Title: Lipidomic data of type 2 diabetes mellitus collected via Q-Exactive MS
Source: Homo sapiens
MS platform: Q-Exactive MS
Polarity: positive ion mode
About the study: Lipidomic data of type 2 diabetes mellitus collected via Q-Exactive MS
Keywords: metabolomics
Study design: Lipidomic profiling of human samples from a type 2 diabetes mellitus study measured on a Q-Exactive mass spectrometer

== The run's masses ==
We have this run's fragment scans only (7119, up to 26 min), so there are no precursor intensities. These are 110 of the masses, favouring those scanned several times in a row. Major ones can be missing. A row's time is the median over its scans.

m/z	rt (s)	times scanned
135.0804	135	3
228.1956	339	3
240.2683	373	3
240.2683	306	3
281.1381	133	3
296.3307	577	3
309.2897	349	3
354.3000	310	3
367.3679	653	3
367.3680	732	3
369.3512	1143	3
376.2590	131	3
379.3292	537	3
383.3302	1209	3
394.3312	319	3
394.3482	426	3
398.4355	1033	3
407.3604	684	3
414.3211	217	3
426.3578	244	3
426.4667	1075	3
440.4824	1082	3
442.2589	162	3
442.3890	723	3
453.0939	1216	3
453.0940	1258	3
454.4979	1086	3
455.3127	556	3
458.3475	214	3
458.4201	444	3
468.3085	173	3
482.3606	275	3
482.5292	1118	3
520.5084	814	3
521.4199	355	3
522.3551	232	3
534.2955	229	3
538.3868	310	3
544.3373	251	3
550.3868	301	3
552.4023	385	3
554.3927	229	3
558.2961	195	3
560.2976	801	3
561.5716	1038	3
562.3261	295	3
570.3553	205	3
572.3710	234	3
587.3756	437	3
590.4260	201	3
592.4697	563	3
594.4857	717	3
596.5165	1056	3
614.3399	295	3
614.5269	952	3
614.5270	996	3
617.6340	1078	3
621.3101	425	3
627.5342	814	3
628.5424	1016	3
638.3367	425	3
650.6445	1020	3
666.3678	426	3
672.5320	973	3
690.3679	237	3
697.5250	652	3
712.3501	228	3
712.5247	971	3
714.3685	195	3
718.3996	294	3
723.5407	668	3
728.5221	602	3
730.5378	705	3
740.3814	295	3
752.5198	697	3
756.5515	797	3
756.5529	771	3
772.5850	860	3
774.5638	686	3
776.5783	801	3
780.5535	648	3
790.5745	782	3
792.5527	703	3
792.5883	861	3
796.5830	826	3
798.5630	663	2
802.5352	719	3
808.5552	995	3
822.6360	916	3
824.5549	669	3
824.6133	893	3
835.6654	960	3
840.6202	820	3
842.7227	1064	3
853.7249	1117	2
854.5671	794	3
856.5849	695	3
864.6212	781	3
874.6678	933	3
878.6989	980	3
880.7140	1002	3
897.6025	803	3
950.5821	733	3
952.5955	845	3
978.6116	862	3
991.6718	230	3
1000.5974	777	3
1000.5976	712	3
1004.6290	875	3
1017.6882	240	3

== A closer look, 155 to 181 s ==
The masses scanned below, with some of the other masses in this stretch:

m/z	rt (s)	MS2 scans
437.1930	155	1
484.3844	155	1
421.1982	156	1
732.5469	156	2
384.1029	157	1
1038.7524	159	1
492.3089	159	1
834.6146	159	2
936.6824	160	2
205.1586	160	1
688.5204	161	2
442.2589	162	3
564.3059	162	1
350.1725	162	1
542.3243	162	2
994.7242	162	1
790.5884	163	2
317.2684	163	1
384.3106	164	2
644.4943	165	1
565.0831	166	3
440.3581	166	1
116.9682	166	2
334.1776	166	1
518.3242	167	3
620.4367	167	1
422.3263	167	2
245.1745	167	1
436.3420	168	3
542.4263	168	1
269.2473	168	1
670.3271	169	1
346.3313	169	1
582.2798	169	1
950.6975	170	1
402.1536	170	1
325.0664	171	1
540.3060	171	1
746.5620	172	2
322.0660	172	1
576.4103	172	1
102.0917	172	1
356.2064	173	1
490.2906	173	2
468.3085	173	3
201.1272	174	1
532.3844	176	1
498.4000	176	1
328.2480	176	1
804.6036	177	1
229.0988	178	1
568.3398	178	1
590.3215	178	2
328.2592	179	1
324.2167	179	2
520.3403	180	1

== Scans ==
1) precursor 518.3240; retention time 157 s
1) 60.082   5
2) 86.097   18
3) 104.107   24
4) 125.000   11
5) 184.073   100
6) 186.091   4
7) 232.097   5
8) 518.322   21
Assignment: lysophosphatidylcholine; LPC 18:3; C26H48NO7P; [M+H]+.
Annotated peaks: 518.322 C26H49NO7P+ precursor; 232.097 C13H14NO3+; 186.091 C12H12NO+; 184.073 C5H15NO4P+; 125.000 C2H6O4P+; 104.107 C5H14NO+; 86.097 C5H12N+; 60.082 C3H10N+

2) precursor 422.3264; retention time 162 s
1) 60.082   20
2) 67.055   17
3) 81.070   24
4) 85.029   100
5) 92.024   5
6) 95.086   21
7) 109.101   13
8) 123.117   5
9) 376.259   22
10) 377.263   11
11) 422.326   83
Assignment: Composition C25H44NO4+; not identified further. Estimated probability 1.00. Likely class: Fatty Acyls.
Annotated peaks: 422.326 C25H44NO4+ precursor; 123.117 C9H15+; 109.101 C8H13+; 95.086 C7H11+; 85.029 C4H5O2+; 81.070 C6H9+; 67.055 C5H7+; 60.082 C3H10N+

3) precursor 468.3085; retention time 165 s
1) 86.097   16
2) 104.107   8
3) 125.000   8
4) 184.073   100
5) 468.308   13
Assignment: [M+H]+ of LPC 14:0, C22H46NO7P (rule-based lipid annotation).
Annotated peaks: 468.308 C22H47NO7P+ precursor; 184.073 C5H15NO4P+; 125.000 C2H6O4P+; 104.107 C5H14NO+; 86.097 C5H12N+

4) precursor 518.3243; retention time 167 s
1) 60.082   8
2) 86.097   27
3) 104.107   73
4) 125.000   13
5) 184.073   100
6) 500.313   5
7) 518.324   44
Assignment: Lipid: LPC 18:3 (C26H48NO7P, [M+H]+).
Annotated peaks: 518.324 C26H49NO7P+ precursor; 184.073 C5H15NO4P+; 125.000 C2H6O4P+; 104.107 C5H14NO+; 86.097 C5H12N+; 60.082 C3H10N+

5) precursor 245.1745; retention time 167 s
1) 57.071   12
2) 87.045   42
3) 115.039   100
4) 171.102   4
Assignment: Ion C13H25O4+, likely [M+H]+ of C13H24O4; structure open. Estimated probability 0.81. Likely class: Fatty Acyls.
Annotated peaks: 171.102 C9H15O3+ loss of C4H10O; 115.039 C5H7O3+ loss of C8H18O; 87.045 C4H7O2+ loss of C9H18O2; 57.071 C4H9+ loss of C9H16O4

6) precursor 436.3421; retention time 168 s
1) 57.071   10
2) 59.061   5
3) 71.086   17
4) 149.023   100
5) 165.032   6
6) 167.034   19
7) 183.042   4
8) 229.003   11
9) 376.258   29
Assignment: Ion C26H46NO4+, likely [M+NH4]+ of C26H42O4; structure open. Estimated probability 0.81. Likely class: Benzene and substituted derivatives. A better scan would help confirm this.
Annotated peaks: 167.034 C8H7O4+; 149.023 C8H5O3+; 71.086 C5H11+; 57.071 C4H9+

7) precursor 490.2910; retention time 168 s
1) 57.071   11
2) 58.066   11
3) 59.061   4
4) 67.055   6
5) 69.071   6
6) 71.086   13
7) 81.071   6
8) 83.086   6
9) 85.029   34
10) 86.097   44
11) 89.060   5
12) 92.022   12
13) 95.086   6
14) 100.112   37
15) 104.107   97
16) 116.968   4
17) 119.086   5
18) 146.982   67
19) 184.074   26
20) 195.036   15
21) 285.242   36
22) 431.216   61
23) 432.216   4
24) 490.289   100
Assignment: Appears at about the same time as scan 3, and the two masses fit one molecule, C22H46NO7P, as [M+H]+ there and [M+Na]+ here. Lipid LPC 14:0 (C22H46NO7P, [M+Na]+); chains and positions are not fixed. Estimated probability 0.91.
Annotated peaks: 490.289 C22H46NNaO7P+ precursor; 285.242 C17H33O3+; 146.982 C2H5NaO4P+; 119.086 C9H11+; 104.107 C5H14NO+; 100.112 C6H14N+; 95.086 C7H11+; 89.060 C4H9O2+; 86.097 C5H12N+; 85.029 C4H5O2+; 83.086 C6H11+; 81.071 C6H9+; 71.086 C5H11+; 69.071 C5H9+; 67.055 C5H7+; 58.066 C3H8N+; 57.071 C4H9+

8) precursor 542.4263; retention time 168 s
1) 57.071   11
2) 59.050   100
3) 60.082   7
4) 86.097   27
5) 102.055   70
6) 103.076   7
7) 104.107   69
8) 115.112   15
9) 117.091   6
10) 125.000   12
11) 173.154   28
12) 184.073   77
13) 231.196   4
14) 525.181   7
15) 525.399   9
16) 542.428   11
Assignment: Low-mass fragments fit 117.091 C6H13O2+, 115.112 C7H15O+, 104.107 C5H14NO+, 103.076 C5H11O2+, 102.055 C4H8NO2+, 86.097 C5H12N+. Often a marker: 104.107 (choline); isomers are possible.

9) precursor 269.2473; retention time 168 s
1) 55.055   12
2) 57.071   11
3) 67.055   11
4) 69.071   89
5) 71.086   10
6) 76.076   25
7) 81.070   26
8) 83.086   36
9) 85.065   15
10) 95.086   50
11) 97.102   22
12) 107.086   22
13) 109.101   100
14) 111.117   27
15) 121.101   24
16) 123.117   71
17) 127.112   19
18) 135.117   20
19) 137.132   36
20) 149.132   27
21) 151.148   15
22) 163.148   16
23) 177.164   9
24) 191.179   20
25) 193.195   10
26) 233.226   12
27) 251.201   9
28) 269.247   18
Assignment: Ion C17H33O2+, likely [M+H]+ of C17H32O2; structure open. Estimated probability 0.86.
Ranked candidates for C17H32O2 [M+H]+: CC(O)CC1C(C)(O)CCC2C(C)(C)CCCC21C, p=0.16; none of these, p=0.84
Annotated peaks: 269.247 C17H33O2+ precursor; 233.226 C17H29+ loss of 2 H2O; 193.195 C14H25+ loss of C3H8O2; 191.179 C14H23+; 151.148 C11H19+ loss of C6H14O2; 137.132 C10H17+ loss of C7H16O2; 135.117 C10H15+; 127.112 C8H15O+ loss of C9H18O; 123.117 C9H15+ loss of C8H18O2; 121.101 C9H13+; 111.117 C8H15+ loss of C9H18O2; 109.101 C8H13+ loss of C9H20O2; 107.086 C8H11+; 97.102 C7H13+ loss of C10H20O2; 95.086 C7H11+ loss of C10H22O2; 85.065 C5H9O+ loss of C12H24O; 83.086 C6H11+ loss of C11H22O2; 81.070 C6H9+ loss of C11H24O2; 71.086 C5H11+ loss of C12H22O2; 69.071 C5H9+; 67.055 C5H7+; 57.071 C4H9+; 55.055 C4H7+

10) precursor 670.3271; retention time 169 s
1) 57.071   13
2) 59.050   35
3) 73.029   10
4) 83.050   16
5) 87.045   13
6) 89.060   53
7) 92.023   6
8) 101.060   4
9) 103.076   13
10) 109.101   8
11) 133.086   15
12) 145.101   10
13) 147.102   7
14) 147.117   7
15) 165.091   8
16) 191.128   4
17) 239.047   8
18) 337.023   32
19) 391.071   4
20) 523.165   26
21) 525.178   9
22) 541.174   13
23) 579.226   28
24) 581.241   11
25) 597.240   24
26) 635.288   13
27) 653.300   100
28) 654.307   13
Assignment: Low-mass fragments fit 147.102 C7H15O3+, 133.086 C6H13O3+, 109.101 C8H13+, 103.076 C5H11O2+, 89.060 C4H9O2+, 83.050 C5H7O+, 73.029 C3H5O2+. Often a marker: 89.060 (polyethylene glycol unit); isomers are possible.

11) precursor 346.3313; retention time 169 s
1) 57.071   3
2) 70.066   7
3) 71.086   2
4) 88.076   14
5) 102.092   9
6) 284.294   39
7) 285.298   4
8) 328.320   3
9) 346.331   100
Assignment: Composition C20H44NO3+; not identified further.

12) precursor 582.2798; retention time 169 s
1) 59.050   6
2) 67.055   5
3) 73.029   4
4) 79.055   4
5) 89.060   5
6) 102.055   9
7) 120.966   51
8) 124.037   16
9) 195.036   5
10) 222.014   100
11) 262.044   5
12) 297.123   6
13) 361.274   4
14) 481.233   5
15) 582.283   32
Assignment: Ion C27H46NNaO9P+, likely [M+Na]+ of C27H46NO9P; structure open. Estimated probability 0.86.
Ranked candidates for C27H46NO9P [M+Na]+: CCCCCC=CCC=CCC=CCC=CCCCC(=O)OC(CO)COP(=O)(O)OCC(N)C(=O)OC (in silico), p=0.04; CCCCCC=CCC=CCC=CCC=CCCCC(=O)OC(CO)COP(=O)(O)OCCNCC(=O)O (in silico), p=0.03; CCCCCC=CCC=CCC=CCC=CCCCC(=O)OCC(O)COP(=O)(O)OCCNCC(=O)O (in silico), p=0.03; none of these, p=0.90
Annotated peaks: 582.283 C27H46NNaO9P+ precursor; 481.233 C23H39NaO7P+ loss of C4H7NO2; 361.274 C23H37O3+; 297.123 C13H23NaO4P+; 222.014 C4H10NNaO6P+; 124.037 C4H7NNaO2+; 102.055 C4H8NO2+; 89.060 C4H9O2+; 79.055 C6H7+; 73.029 C3H5O2+; 67.055 C5H7+; 59.050 C3H7O+

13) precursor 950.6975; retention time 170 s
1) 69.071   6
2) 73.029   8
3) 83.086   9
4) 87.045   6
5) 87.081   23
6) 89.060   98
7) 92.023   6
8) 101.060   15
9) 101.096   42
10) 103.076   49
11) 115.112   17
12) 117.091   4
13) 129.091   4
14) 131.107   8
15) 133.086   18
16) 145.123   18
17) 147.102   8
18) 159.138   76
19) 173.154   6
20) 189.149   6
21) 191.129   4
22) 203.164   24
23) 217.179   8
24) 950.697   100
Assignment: Ion C47H100NO17+, likely [M+NH4]+ of C47H96O17; structure open. Estimated probability 0.78. Likely class: Organooxygen compounds.
Annotated peaks: 950.697 C47H100NO17+ precursor; 203.164 C11H23O3+; 191.129 C9H19O4+; 189.149 C10H21O3+; 173.154 C10H21O2+; 159.138 C9H19O2+; 147.102 C7H15O3+; 145.123 C8H17O2+; 133.086 C6H13O3+; 131.107 C7H15O2+; 129.091 C7H13O2+; 117.091 C6H13O2+; 115.112 C7H15O+; 103.076 C5H11O2+; 101.096 C6H13O+; 101.060 C5H9O2+; 89.060 C4H9O2+; 87.081 C5H11O+; 87.045 C4H7O2+; 83.086 C6H11+; 73.029 C3H5O2+; 69.071 C5H9+

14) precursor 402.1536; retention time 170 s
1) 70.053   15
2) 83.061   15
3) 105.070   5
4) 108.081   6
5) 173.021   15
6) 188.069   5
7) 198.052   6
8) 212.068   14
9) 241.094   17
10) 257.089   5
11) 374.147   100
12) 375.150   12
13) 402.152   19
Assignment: Low-mass fragments fit 108.081 C7H10N+, 105.070 C8H9+, 83.061 C4H7N2+.

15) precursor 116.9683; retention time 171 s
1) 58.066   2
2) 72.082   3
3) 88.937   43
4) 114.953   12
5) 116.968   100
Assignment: Reads as inorganic or metal-containing ion. Estimated probability 0.80.

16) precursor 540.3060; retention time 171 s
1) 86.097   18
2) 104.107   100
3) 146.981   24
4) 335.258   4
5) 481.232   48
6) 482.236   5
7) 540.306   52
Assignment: Ion C26H48NNaO7P+, likely [M+Na]+ of C26H48NO7P; structure open. Estimated probability 0.99. Likely class: Glycerophospholipids.
Annotated peaks: 540.306 C26H48NNaO7P+ precursor; 481.232 C23H39NaO7P+ loss of C3H9N; 335.258 C21H35O3+; 146.981 C2H5NaO4P+; 104.107 C5H14NO+; 86.097 C5H12N+

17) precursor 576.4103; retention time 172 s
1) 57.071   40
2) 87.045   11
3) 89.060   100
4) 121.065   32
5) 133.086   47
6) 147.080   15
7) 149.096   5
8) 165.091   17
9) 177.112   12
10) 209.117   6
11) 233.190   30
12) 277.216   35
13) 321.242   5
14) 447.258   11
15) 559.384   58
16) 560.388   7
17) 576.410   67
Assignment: Tentatively Anapoe-X-114, CC(C)(C)CC(C)(C)c1ccc(OCCOCCOCCOCCOCCOCCOCCOCCO)cc1 (C30H54O9, [M+NH4]+). Estimated probability 0.54.
Ranked candidates for C30H54O9 [M+NH4]+: Anapoe-X-114, CC(C)(C)CC(C)(C)c1ccc(OCCOCCOCCOCCOCCOCCOCCOCCO)cc1, p=0.54; CCCCCCCCc1ccc(OCCOCCOCCOCCOCCOCCOCCOCCO)cc1, p=0.11; none of these, p=0.35
Annotated peaks: 576.410 C30H58NO9+ precursor; 559.384 C30H55O9+ loss of NH3; 277.216 C18H29O2+; 233.190 C16H25O+; 209.117 C12H17O3+; 177.112 C8H17O4+; 165.091 C10H13O2+; 149.096 C10H13O+; 147.080 C10H11O+; 133.086 C6H13O3+; 121.065 C8H9O+; 89.060 C4H9O2+; 87.045 C4H7O2+; 57.071 C4H9+

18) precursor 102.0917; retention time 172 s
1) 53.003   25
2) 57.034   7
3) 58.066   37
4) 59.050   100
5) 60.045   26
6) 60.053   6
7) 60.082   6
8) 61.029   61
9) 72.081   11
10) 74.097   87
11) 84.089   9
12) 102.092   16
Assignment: Tentative composition C5H12NO+. Possibly formed in the source. Estimated probability 0.90.
Annotated peaks: 102.092 C5H12NO+ precursor; 74.097 C4H12N+ loss of CO; 72.081 C4H10N+ loss of CH2O; 60.082 C3H10N+ loss of C2H2O; 60.045 C2H6NO+ loss of C3H6; 59.050 C3H7O+ loss of C2H5N; 58.066 C3H8N+ loss of C2H4O; 57.034 C3H5O+ loss of C2H7N

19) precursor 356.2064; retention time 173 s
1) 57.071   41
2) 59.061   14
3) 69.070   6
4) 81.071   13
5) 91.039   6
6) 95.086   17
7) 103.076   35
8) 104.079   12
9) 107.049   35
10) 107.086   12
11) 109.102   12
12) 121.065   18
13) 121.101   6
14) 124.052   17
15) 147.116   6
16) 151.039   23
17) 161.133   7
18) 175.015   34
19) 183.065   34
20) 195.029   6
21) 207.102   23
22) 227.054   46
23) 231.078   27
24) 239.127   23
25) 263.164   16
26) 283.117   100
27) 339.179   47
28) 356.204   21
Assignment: Ion C18H30NO6+, likely [M+NH4]+ of C18H26O6; structure open.

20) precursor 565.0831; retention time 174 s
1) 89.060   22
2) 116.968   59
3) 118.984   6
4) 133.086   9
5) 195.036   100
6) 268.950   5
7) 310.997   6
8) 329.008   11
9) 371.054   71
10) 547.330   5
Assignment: Low-mass fragments fit 133.086 C6H13O3+, 89.060 C4H9O2+. Often a marker: 89.060 (polyethylene glycol unit); isomers are possible.

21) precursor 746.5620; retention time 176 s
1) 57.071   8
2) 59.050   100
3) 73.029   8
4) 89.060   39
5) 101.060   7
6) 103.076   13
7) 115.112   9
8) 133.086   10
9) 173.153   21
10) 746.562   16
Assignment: Ion C37H80NO13+, likely [M+NH4]+ of C37H76O13; structure open. Estimated probability 0.73. Likely class: Organooxygen compounds.
Annotated peaks: 746.562 C37H80NO13+ precursor; 173.153 C10H21O2+; 133.086 C6H13O3+; 115.112 C7H15O+; 103.076 C5H11O2+; 101.060 C5H9O2+; 89.060 C4H9O2+; 73.029 C3H5O2+; 59.050 C3H7O+; 57.071 C4H9+

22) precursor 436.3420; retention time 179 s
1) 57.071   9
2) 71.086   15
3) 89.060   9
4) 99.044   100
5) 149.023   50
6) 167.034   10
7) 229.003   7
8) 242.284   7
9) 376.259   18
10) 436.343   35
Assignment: [M+NH4]+ of C26H42O4; a weak lead is Diisononyl phthalate, CC(C)CCCCCCOC(=O)c1ccccc1C(=O)OCCCCCCC(C)C or something close to it. Estimated probability 0.50. Likely class: Benzene and substituted derivatives. A better scan would help confirm this.
Annotated peaks: 436.343 C26H46NO4+ precursor; 242.284 C16H36N+ loss of C10H10O4; 167.034 C8H7O4+; 149.023 C8H5O3+; 99.044 C5H7O2+; 71.086 C5H11+; 57.071 C4H9+

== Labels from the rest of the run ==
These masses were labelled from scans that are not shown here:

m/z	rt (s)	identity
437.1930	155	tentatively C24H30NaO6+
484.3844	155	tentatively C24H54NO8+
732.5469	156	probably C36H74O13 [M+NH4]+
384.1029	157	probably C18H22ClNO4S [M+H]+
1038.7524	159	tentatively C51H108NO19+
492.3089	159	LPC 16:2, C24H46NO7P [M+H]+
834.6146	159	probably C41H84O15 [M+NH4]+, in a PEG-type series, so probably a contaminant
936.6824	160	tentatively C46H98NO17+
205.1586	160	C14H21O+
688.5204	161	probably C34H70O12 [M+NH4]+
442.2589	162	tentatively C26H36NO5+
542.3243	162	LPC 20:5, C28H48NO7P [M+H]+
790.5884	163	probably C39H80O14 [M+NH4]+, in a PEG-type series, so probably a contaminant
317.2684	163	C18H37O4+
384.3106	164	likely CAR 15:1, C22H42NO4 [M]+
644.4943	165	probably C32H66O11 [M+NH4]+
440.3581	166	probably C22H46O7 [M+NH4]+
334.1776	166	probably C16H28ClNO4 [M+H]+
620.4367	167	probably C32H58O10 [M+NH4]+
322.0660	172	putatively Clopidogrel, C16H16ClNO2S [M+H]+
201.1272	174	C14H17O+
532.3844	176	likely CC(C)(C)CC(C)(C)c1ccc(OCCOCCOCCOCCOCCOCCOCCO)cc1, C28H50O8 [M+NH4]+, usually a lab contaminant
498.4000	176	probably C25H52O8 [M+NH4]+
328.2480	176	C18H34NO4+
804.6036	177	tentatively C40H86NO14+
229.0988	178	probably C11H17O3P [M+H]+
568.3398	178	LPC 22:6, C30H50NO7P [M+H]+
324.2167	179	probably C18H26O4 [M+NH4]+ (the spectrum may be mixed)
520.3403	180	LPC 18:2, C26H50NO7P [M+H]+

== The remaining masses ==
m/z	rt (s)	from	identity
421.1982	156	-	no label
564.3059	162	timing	probably [M+Na]+ of the molecule that gives 542.3243 (LPC 20:5)
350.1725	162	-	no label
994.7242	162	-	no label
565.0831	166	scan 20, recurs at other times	no label (perhaps background, or a peak's tail)
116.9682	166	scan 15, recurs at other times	probably an inorganic or metal-containing ion (perhaps background, or a peak's tail)
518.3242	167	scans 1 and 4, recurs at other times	LPC 18:3, C26H48NO7P [M+H]+ (perhaps background, or a peak's tail)
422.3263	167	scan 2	C25H44NO4+
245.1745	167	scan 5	probably C13H24O4 [M+H]+
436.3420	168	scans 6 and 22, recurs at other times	tentatively Diisononyl phthalate or an isomer, C26H42O4 [M+NH4]+, usually a lab contaminant (perhaps background, or a peak's tail)
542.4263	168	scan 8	no label
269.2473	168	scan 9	probably C17H32O2 [M+H]+
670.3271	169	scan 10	no label
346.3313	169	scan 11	probably C20H44NO3+
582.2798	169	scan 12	probably C27H46NO9P [M+Na]+
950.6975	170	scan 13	probably C47H96O17 [M+NH4]+
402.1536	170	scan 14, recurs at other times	no label (perhaps background, or a peak's tail)
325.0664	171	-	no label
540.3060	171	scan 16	probably C26H48NO7P [M+Na]+
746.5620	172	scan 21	probably C37H76O13 [M+NH4]+, in a PEG-type series, so probably a contaminant
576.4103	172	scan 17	tentatively Anapoe-X-114, C30H54O9 [M+NH4]+, usually a lab contaminant
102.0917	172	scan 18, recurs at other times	tentatively C5H12NO+ (perhaps background, or a peak's tail)
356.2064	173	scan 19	probably C18H26O6 [M+NH4]+
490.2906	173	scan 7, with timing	probably [M+Na]+ of the molecule that gives 468.3085 (LPC 14:0)
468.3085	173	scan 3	LPC 14:0, C22H46NO7P [M+H]+
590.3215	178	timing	probably [M+Na]+ of the molecule that gives 568.3398 (LPC 22:6)
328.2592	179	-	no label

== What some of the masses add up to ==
- At 162 s, 2 masses probably come from one molecule, LPC 20:5 (C28H48NO7P): 542.3243 [M+H]+ and 564.3059 [M+Na]+.
- At 173 s, 2 masses probably come from one molecule, LPC 14:0 (C22H46NO7P): 468.3085 [M+H]+ and 490.2906 [M+Na]+.
- At 178 s, 2 masses probably come from one molecule, LPC 22:6 (C30H50NO7P): 568.3398 [M+H]+ and 590.3215 [M+Na]+.